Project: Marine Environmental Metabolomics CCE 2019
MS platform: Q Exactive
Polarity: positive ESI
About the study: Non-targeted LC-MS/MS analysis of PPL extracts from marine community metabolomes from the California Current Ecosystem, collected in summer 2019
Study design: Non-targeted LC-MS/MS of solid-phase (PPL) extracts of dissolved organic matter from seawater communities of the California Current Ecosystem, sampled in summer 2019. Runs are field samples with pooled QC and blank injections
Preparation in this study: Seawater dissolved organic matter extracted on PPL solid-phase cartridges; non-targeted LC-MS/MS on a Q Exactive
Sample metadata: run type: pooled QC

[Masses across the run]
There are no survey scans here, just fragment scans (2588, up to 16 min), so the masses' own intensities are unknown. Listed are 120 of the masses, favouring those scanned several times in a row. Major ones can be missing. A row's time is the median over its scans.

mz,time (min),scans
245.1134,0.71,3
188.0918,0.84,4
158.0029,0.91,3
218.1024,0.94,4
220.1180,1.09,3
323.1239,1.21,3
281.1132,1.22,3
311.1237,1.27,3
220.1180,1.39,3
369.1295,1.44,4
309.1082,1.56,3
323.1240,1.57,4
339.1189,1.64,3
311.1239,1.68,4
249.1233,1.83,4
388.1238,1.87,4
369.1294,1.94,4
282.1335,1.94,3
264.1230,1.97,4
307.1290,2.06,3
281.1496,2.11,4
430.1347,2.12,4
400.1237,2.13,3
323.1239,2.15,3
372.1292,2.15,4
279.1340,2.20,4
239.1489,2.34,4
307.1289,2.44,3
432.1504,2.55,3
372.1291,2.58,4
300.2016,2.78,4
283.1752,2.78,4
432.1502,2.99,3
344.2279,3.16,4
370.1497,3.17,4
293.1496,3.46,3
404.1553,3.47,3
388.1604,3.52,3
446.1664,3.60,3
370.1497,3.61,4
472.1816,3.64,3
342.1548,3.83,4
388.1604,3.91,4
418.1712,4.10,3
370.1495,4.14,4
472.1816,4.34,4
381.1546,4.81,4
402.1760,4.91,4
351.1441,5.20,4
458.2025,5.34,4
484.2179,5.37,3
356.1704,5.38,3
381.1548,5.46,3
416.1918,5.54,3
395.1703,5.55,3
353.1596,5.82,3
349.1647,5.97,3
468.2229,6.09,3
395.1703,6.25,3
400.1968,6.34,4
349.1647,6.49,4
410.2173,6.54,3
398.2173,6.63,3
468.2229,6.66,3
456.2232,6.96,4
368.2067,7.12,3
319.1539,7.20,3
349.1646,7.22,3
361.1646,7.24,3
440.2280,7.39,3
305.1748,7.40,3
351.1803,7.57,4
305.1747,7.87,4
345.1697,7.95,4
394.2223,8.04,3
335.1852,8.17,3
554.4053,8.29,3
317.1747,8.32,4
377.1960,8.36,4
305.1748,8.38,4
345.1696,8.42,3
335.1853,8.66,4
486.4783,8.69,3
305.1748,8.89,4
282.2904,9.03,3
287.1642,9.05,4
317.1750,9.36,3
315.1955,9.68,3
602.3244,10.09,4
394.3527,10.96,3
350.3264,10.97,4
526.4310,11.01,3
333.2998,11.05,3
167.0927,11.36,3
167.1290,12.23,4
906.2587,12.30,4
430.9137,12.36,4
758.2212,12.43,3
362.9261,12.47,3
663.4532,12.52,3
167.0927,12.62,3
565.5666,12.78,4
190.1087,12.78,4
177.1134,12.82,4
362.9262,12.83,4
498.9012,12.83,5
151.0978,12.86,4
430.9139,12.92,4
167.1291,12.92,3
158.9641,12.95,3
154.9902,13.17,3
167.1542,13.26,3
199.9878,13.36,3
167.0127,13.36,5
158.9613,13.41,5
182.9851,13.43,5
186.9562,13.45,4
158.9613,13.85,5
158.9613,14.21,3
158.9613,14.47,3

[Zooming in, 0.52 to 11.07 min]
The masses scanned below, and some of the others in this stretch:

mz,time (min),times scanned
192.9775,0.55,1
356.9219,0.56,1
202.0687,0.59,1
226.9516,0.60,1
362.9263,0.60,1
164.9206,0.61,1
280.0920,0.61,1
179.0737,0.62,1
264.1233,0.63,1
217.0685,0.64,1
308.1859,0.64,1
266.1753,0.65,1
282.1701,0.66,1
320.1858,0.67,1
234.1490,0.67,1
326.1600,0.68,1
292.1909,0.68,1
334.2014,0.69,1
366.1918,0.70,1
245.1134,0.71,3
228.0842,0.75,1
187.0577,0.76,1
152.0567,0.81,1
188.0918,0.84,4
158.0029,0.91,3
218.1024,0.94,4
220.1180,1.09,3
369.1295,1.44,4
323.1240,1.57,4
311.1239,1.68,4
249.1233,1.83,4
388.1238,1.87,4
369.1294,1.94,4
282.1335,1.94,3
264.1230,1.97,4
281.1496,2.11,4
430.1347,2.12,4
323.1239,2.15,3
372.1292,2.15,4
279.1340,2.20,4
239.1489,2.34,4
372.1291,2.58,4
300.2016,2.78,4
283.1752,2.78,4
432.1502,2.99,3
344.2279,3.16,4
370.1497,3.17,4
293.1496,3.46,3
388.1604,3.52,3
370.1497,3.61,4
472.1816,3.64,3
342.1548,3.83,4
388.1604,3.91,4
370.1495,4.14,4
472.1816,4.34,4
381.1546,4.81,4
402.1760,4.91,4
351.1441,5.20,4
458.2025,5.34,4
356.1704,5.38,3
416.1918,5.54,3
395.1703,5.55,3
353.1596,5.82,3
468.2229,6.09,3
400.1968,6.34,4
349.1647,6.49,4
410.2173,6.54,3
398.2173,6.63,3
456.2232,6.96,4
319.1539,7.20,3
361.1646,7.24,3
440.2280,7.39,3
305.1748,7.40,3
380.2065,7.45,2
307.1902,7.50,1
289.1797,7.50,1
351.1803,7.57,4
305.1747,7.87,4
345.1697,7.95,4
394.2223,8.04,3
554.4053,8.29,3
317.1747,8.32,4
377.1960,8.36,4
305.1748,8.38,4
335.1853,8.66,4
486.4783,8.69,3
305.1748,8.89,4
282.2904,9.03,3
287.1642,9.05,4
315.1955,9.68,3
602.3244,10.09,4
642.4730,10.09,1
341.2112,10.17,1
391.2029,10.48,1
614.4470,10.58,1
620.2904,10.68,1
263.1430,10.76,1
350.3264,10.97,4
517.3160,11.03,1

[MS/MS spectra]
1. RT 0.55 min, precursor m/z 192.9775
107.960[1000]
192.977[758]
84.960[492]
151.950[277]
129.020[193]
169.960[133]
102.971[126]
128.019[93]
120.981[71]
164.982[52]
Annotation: Likely calcium adduct ion: CaC3H4N3O3Na+. (p = 0.76)

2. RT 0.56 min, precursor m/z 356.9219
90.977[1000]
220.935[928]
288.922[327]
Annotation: Likely inorganic or metal-containing ion. (p = 0.80)

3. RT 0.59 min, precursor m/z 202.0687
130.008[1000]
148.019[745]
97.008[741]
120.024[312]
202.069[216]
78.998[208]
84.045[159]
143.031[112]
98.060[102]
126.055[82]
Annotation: Ion formula C6H13NNaO5+; adduct and structure open. This scan alone may not settle the call. Much of the strong signal is not assigned to this ion.

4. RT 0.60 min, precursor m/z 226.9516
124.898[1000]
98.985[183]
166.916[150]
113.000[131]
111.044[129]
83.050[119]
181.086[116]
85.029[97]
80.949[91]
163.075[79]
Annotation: Likely salt cluster ion. This scan alone may not settle the call. (p = 0.78)

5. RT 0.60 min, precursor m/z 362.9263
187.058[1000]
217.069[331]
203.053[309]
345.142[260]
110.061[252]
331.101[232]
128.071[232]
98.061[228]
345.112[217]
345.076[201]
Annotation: Likely salt cluster ion. This scan alone may not settle the call. (p = 0.78)

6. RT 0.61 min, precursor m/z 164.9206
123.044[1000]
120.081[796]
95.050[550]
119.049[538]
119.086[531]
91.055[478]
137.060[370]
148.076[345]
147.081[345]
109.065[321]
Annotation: Unassigned.

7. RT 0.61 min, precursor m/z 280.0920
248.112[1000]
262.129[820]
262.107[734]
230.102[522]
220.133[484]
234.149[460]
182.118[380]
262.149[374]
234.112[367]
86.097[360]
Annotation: Ion formula C8H20NNaO6P+; adduct and structure open. This scan alone may not settle the call.

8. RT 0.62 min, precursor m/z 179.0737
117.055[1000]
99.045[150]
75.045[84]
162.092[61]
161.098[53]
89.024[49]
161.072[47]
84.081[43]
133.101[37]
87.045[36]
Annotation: Assigned product ions: 117.055 C5H9O3+, 99.045 C5H7O2+. Ion C7H15O3S+, likely [M]+ of C7H15O3S; structure open. (p = 0.84).
Chance of each structure for C7H15O3S [M]+:
- (4-carboxy-3-hydroxybutyl)-dimethylsulfanium, C[S+](C)CCC(O)CC(=O)O (0.41)
- COC(=O)C(O)CC[S+](C)C (in silico) (0.03)
- none of these (0.56)

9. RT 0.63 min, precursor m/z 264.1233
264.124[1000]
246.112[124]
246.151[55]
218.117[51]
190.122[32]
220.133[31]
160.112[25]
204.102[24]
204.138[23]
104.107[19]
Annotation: Precursor loses CH2O2 to 218.117, C2H4O2 to 204.102, C2H2O3 to 190.122. Assigned product ions: 218.117 C13H16NO2+, 204.102 C12H14NO2+, 190.122 C12H16NO+, 160.112 C11H14N+. Ion formula C14H18NO4+; adduct and structure open. (p = 1.00)

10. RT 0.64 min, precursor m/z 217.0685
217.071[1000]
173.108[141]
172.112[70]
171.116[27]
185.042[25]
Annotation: Precursor loses CH4O to 185.042. Tentative composition C7H14NaO6+. This scan alone may not settle the call.

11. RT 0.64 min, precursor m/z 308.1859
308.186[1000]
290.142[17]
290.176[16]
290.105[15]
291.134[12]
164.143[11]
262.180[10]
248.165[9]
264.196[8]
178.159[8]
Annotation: Precursor loses H2O to 290.176, CO2 to 264.196, CH2O2 to 262.180, C2H4O2 to 248.165. Fragments: 290.176 C17H24NO3+, 164.143 C11H18N+. Tentative composition C17H26NO4+. (p = 0.76)

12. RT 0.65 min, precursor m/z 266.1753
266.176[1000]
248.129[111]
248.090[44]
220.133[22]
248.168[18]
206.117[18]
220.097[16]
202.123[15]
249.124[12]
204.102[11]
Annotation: Precursor loses C2H6O to 220.133. Ion formula C15H24NO3+; adduct and structure open.

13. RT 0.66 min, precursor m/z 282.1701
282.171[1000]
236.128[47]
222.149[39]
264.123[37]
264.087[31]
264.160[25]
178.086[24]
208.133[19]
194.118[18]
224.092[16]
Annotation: Precursor loses H2O to 264.160, C2H6O to 236.128, C2H4O2 to 222.149. Fragment formulas: 236.128 C13H18NO3+, 222.149 C13H20NO2+. Ion C15H24NO4+, likely [M+H]+ of C15H23NO4; structure open. (p = 0.74)

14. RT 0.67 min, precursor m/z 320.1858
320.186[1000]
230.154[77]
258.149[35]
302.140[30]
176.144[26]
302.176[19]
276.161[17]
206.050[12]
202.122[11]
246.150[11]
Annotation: Precursor loses H2O to 302.176. Peaks explained: 302.176 C18H24NO3+, 276.161 C16H22NO3+, 258.149 C16H20NO2+, 230.154 C15H20NO+, 202.122 C13H16NO+, 176.144 C12H18N+. Tentative composition C18H26NO4+. (p = 0.85)

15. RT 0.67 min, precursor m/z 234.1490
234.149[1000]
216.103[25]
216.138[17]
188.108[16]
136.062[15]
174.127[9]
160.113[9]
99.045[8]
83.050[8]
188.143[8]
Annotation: Precursor loses H2O to 216.138, CH2O2 to 188.143, C2H6O to 188.108. Fragment formulas: 216.138 C14H18NO+, 188.108 C12H14NO+, 160.113 C11H14N+. Ion formula C14H20NO2+; adduct and structure open. (p = 0.99)

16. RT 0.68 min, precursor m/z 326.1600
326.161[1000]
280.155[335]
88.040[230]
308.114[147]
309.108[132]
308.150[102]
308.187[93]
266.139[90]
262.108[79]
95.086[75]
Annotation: Precursor loses H2O to 308.150, CH2O2 to 280.155, C2H4O2 to 266.139. Assigned ions: 308.150 C16H22NO5+, 280.155 C15H22NO4+, 266.139 C14H20NO4+, 262.108 C14H16NO4+, 95.086 C7H11+, 88.040 C3H6NO2+. Ion C16H24NO6+, likely [M+H]+ of C16H23NO6; structure open. (p = 0.85) Class: Carboxylic acids and derivatives.

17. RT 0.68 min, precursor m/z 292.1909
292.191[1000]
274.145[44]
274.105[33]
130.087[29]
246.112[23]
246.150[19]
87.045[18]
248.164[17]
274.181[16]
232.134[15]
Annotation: Precursor loses H2O to 274.181, C2H6O to 246.150. Ion formula C17H26NO3+; adduct and structure open. This scan alone may not settle the call. (p = 0.97)

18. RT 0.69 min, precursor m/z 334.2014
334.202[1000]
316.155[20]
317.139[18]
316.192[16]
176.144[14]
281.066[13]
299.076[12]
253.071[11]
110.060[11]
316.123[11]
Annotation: Precursor loses H2O to 316.192. Ion C19H28NO4+, likely [M+H]+ of C19H27NO4; structure open. This scan alone may not settle the call. (p = 0.71)

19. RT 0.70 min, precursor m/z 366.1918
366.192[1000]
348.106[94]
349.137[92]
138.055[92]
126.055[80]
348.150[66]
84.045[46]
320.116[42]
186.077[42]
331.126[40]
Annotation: Low-mass fragments fit 138.055 C7H8NO2+, 126.055 C6H8NO2+, 84.045 C4H6NO+. Possible markers: 84.045 (glutamate or glutamine fragment).

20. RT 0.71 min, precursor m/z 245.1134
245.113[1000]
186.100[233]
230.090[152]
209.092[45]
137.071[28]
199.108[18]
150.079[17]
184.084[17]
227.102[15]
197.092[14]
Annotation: Precursor loses 2 H2O to 209.092. Fragments: 209.092 C10H13N2O3+, 137.071 C7H9N2O+. Likely Palythine, COC1=C(NCC(=O)O)CC(O)(CO)CC1=N (C10H16N2O5, [M+H]+). (p = 0.79). Class: Carboxylic acids and derivatives.
Chance of each structure for C10H16N2O5 [M+H]+:
- Palythine, COC1=C(NCC(=O)O)CC(O)(CO)CC1=N (0.79)
- none of these (0.21)

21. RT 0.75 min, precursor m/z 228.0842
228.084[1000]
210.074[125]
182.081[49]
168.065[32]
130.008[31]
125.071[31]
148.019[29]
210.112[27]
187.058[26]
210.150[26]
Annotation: Precursor loses H2O to 210.074, C2H4O2 to 168.065. Assigned ions: 210.074 C8H13NNaO4+, 187.058 C6H12NaO5+. Tentative composition C8H15NNaO5+.

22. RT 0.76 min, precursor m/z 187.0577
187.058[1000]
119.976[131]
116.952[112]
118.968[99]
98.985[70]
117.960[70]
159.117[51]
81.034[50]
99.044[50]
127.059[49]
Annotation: Assigned product ions: 99.044 C5H7O2+, 81.034 C5H5O+. Ion C6H12NaO5+, likely [M+Na]+ of C6H12O5; structure open.

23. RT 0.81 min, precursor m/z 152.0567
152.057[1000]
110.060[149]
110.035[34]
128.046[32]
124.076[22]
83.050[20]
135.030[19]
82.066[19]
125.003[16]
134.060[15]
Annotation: Precursor loses NH3 to 135.030. Fragments: 135.030 C5H3N4O+, 110.035 C4H4N3O+. Ion formula C5H6N5O+; adduct and structure open.

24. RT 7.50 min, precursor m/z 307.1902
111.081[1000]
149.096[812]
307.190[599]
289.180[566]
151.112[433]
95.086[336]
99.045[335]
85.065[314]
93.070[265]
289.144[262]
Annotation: Ion formula C18H27O4+; adduct and structure open. (p = 1.00)

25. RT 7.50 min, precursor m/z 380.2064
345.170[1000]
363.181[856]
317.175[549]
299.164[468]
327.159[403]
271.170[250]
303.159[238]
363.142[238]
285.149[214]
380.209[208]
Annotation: Assigned product ions: 363.181 C20H27O6+, 345.170 C20H25O5+, 317.175 C19H25O4+. Ion C20H30NO6+, likely [M+NH4]+ of C20H26O6; structure open. (p = 0.98)

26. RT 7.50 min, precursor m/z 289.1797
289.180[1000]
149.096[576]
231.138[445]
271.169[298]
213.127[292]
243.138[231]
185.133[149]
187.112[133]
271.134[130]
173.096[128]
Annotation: Fragments: 271.169 C18H23O2+, 243.138 C16H19O2+, 231.138 C15H19O2+, 213.127 C15H17O+, 185.133 C14H17+, 149.096 C10H13O+. Ion formula C18H25O3+; adduct and structure open. (p = 1.00)

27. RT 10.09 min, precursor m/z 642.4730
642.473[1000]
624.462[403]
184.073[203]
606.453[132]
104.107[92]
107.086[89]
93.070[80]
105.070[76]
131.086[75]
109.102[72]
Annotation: Assigned ions: 624.462 C39H62NO5+, 606.453 C39H60NO4+, 107.086 C8H11+, 104.107 C5H14NO+. Level 4: C39H64NO6+.

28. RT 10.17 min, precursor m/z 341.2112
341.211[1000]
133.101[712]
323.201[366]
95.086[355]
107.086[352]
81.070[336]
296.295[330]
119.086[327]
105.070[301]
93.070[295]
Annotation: Ion formula C22H29O3+; adduct and structure open. (p = 1.00)

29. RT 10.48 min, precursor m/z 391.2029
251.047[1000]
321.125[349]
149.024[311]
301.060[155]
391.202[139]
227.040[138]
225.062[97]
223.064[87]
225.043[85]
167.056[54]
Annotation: Assigned product ions: 321.125 C17H22O4P+, 251.047 C12H12O4P+. Ion C22H32O4P+, likely [M+H]+ of C22H31O4P; structure open. (p = 0.98) Class: Organic phosphoric acids and derivatives.

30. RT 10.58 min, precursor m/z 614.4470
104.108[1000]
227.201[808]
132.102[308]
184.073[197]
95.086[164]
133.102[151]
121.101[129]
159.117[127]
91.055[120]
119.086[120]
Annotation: Fragments: 227.201 C14H27O2+, 95.086 C7H11+. Ion formula C30H64NO11+; adduct and structure open. (p = 0.94)

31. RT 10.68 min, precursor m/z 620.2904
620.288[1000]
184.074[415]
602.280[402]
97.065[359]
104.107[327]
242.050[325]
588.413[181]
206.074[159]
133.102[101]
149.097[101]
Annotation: Assigned ions: 602.280 C32H46NO6P2+, 184.074 C5H15NO4P+, 97.065 C6H9O+. C32H48NO7P2+ fits the precursor's mass; [M+H]+ of C32H47NO7P2. Structure not assigned.

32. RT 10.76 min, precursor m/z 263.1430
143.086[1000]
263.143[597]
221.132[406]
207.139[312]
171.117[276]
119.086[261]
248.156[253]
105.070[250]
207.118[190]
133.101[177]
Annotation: Assigned ions: 221.132 C17H17+, 171.117 C13H15+, 143.086 C11H11+, 119.086 C9H11+. Ion formula C19H19O+; adduct and structure open. (p = 0.94)

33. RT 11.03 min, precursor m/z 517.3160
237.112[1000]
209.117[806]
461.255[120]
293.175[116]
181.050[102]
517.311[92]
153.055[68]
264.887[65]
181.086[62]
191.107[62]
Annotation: Fragment formulas: 461.255 C26H37O7+, 293.175 C17H25O4+, 237.112 C13H17O4+, 209.117 C12H17O3+, 181.050 C9H9O4+, 153.055 C8H9O3+. Ion formula C30H45O7+; adduct and structure open. (p = 0.99)

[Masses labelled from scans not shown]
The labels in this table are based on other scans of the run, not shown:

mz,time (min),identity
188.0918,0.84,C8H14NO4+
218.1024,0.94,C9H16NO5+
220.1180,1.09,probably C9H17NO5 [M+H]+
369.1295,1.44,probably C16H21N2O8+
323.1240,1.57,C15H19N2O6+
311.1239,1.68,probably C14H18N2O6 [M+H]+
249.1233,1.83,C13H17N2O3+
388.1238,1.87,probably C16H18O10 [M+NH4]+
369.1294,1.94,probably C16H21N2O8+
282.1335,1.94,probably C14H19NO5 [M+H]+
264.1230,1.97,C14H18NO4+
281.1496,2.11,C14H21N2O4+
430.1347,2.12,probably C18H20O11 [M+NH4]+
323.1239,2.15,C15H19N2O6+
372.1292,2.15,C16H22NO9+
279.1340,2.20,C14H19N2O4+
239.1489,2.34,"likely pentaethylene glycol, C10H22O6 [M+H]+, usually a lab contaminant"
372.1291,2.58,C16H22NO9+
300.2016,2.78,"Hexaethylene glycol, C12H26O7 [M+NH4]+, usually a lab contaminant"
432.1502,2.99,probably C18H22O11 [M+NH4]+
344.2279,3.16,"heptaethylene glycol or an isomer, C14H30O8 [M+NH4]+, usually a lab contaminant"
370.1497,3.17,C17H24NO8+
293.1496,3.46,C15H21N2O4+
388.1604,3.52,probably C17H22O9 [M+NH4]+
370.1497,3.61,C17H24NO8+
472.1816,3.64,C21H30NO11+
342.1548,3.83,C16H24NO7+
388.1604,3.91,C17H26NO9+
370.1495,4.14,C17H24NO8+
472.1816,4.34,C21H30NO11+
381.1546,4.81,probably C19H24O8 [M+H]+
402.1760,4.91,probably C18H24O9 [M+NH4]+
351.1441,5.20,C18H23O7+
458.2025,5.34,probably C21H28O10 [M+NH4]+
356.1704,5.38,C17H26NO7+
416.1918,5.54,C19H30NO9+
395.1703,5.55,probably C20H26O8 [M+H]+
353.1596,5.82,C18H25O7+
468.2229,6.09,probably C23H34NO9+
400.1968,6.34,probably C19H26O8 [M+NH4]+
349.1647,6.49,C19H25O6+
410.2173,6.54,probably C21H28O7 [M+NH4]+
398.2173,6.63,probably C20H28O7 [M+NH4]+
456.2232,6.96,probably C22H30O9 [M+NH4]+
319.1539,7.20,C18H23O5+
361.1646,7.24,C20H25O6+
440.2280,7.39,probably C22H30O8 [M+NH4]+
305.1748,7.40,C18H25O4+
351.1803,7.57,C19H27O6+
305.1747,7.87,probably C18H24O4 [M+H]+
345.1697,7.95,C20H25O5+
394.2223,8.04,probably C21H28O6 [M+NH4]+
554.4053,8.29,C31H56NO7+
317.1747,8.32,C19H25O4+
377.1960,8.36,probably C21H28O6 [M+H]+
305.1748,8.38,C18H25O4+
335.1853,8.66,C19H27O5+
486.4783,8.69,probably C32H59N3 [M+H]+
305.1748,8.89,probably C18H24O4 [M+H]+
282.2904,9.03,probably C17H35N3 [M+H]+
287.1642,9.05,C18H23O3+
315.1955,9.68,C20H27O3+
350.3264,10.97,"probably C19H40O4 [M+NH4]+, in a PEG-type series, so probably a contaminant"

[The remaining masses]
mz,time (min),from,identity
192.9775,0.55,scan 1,probably a calcium adduct ion
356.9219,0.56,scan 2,probably an inorganic or metal-containing ion
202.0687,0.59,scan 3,probably C6H13NNaO5+ (the spectrum may be mixed)
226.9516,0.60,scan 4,probably a salt cluster ion
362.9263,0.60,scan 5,probably a salt cluster ion
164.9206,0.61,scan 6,not assigned
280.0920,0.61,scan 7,probably C8H20NNaO6P+
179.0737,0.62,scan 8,probably C7H15O3S [M]+
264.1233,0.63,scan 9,C14H18NO4+
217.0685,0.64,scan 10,tentatively C7H14NaO6+
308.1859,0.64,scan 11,tentatively C17H26NO4+
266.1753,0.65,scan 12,probably C15H24NO3+
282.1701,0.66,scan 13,probably C15H23NO4 [M+H]+
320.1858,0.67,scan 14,tentatively C18H26NO4+
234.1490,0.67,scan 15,C14H20NO2+
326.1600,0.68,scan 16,probably C16H23NO6 [M+H]+
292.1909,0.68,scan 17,probably C17H26NO3+
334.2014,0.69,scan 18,probably C19H27NO4 [M+H]+
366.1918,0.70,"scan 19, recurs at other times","not assigned (perhaps background, or a peak's tail)"
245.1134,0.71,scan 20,"likely Palythine, C10H16N2O5 [M+H]+"
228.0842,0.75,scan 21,tentatively C8H15NNaO5+
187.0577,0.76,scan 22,probably C6H12O5 [M+Na]+
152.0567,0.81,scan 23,probably C5H6N5O+
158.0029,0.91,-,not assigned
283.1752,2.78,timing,"probably [M+H]+ of the molecule that gives 300.2016 (Hexaethylene glycol), usually a lab contaminant"
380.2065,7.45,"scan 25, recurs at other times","probably C20H26O6 [M+NH4]+ (perhaps background, or a peak's tail)"
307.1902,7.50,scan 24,C18H27O4+
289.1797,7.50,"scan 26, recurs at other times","C18H25O3+ (perhaps background, or a peak's tail)"
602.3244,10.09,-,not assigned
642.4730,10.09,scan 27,C39H64NO6+
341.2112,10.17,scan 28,C22H29O3+
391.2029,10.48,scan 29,probably C22H31O4P [M+H]+
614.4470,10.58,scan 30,C30H64NO11+
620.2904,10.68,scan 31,probably C32H47NO7P2 [M+H]+
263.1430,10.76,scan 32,C19H19O+
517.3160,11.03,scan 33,C30H45O7+

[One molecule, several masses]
- At 2.78 min, 2 masses probably come from one molecule, Hexaethylene glycol (C12H26O7), usually a lab contaminant: 300.2016 [M+NH4]+ and 283.1752 [M+H]+.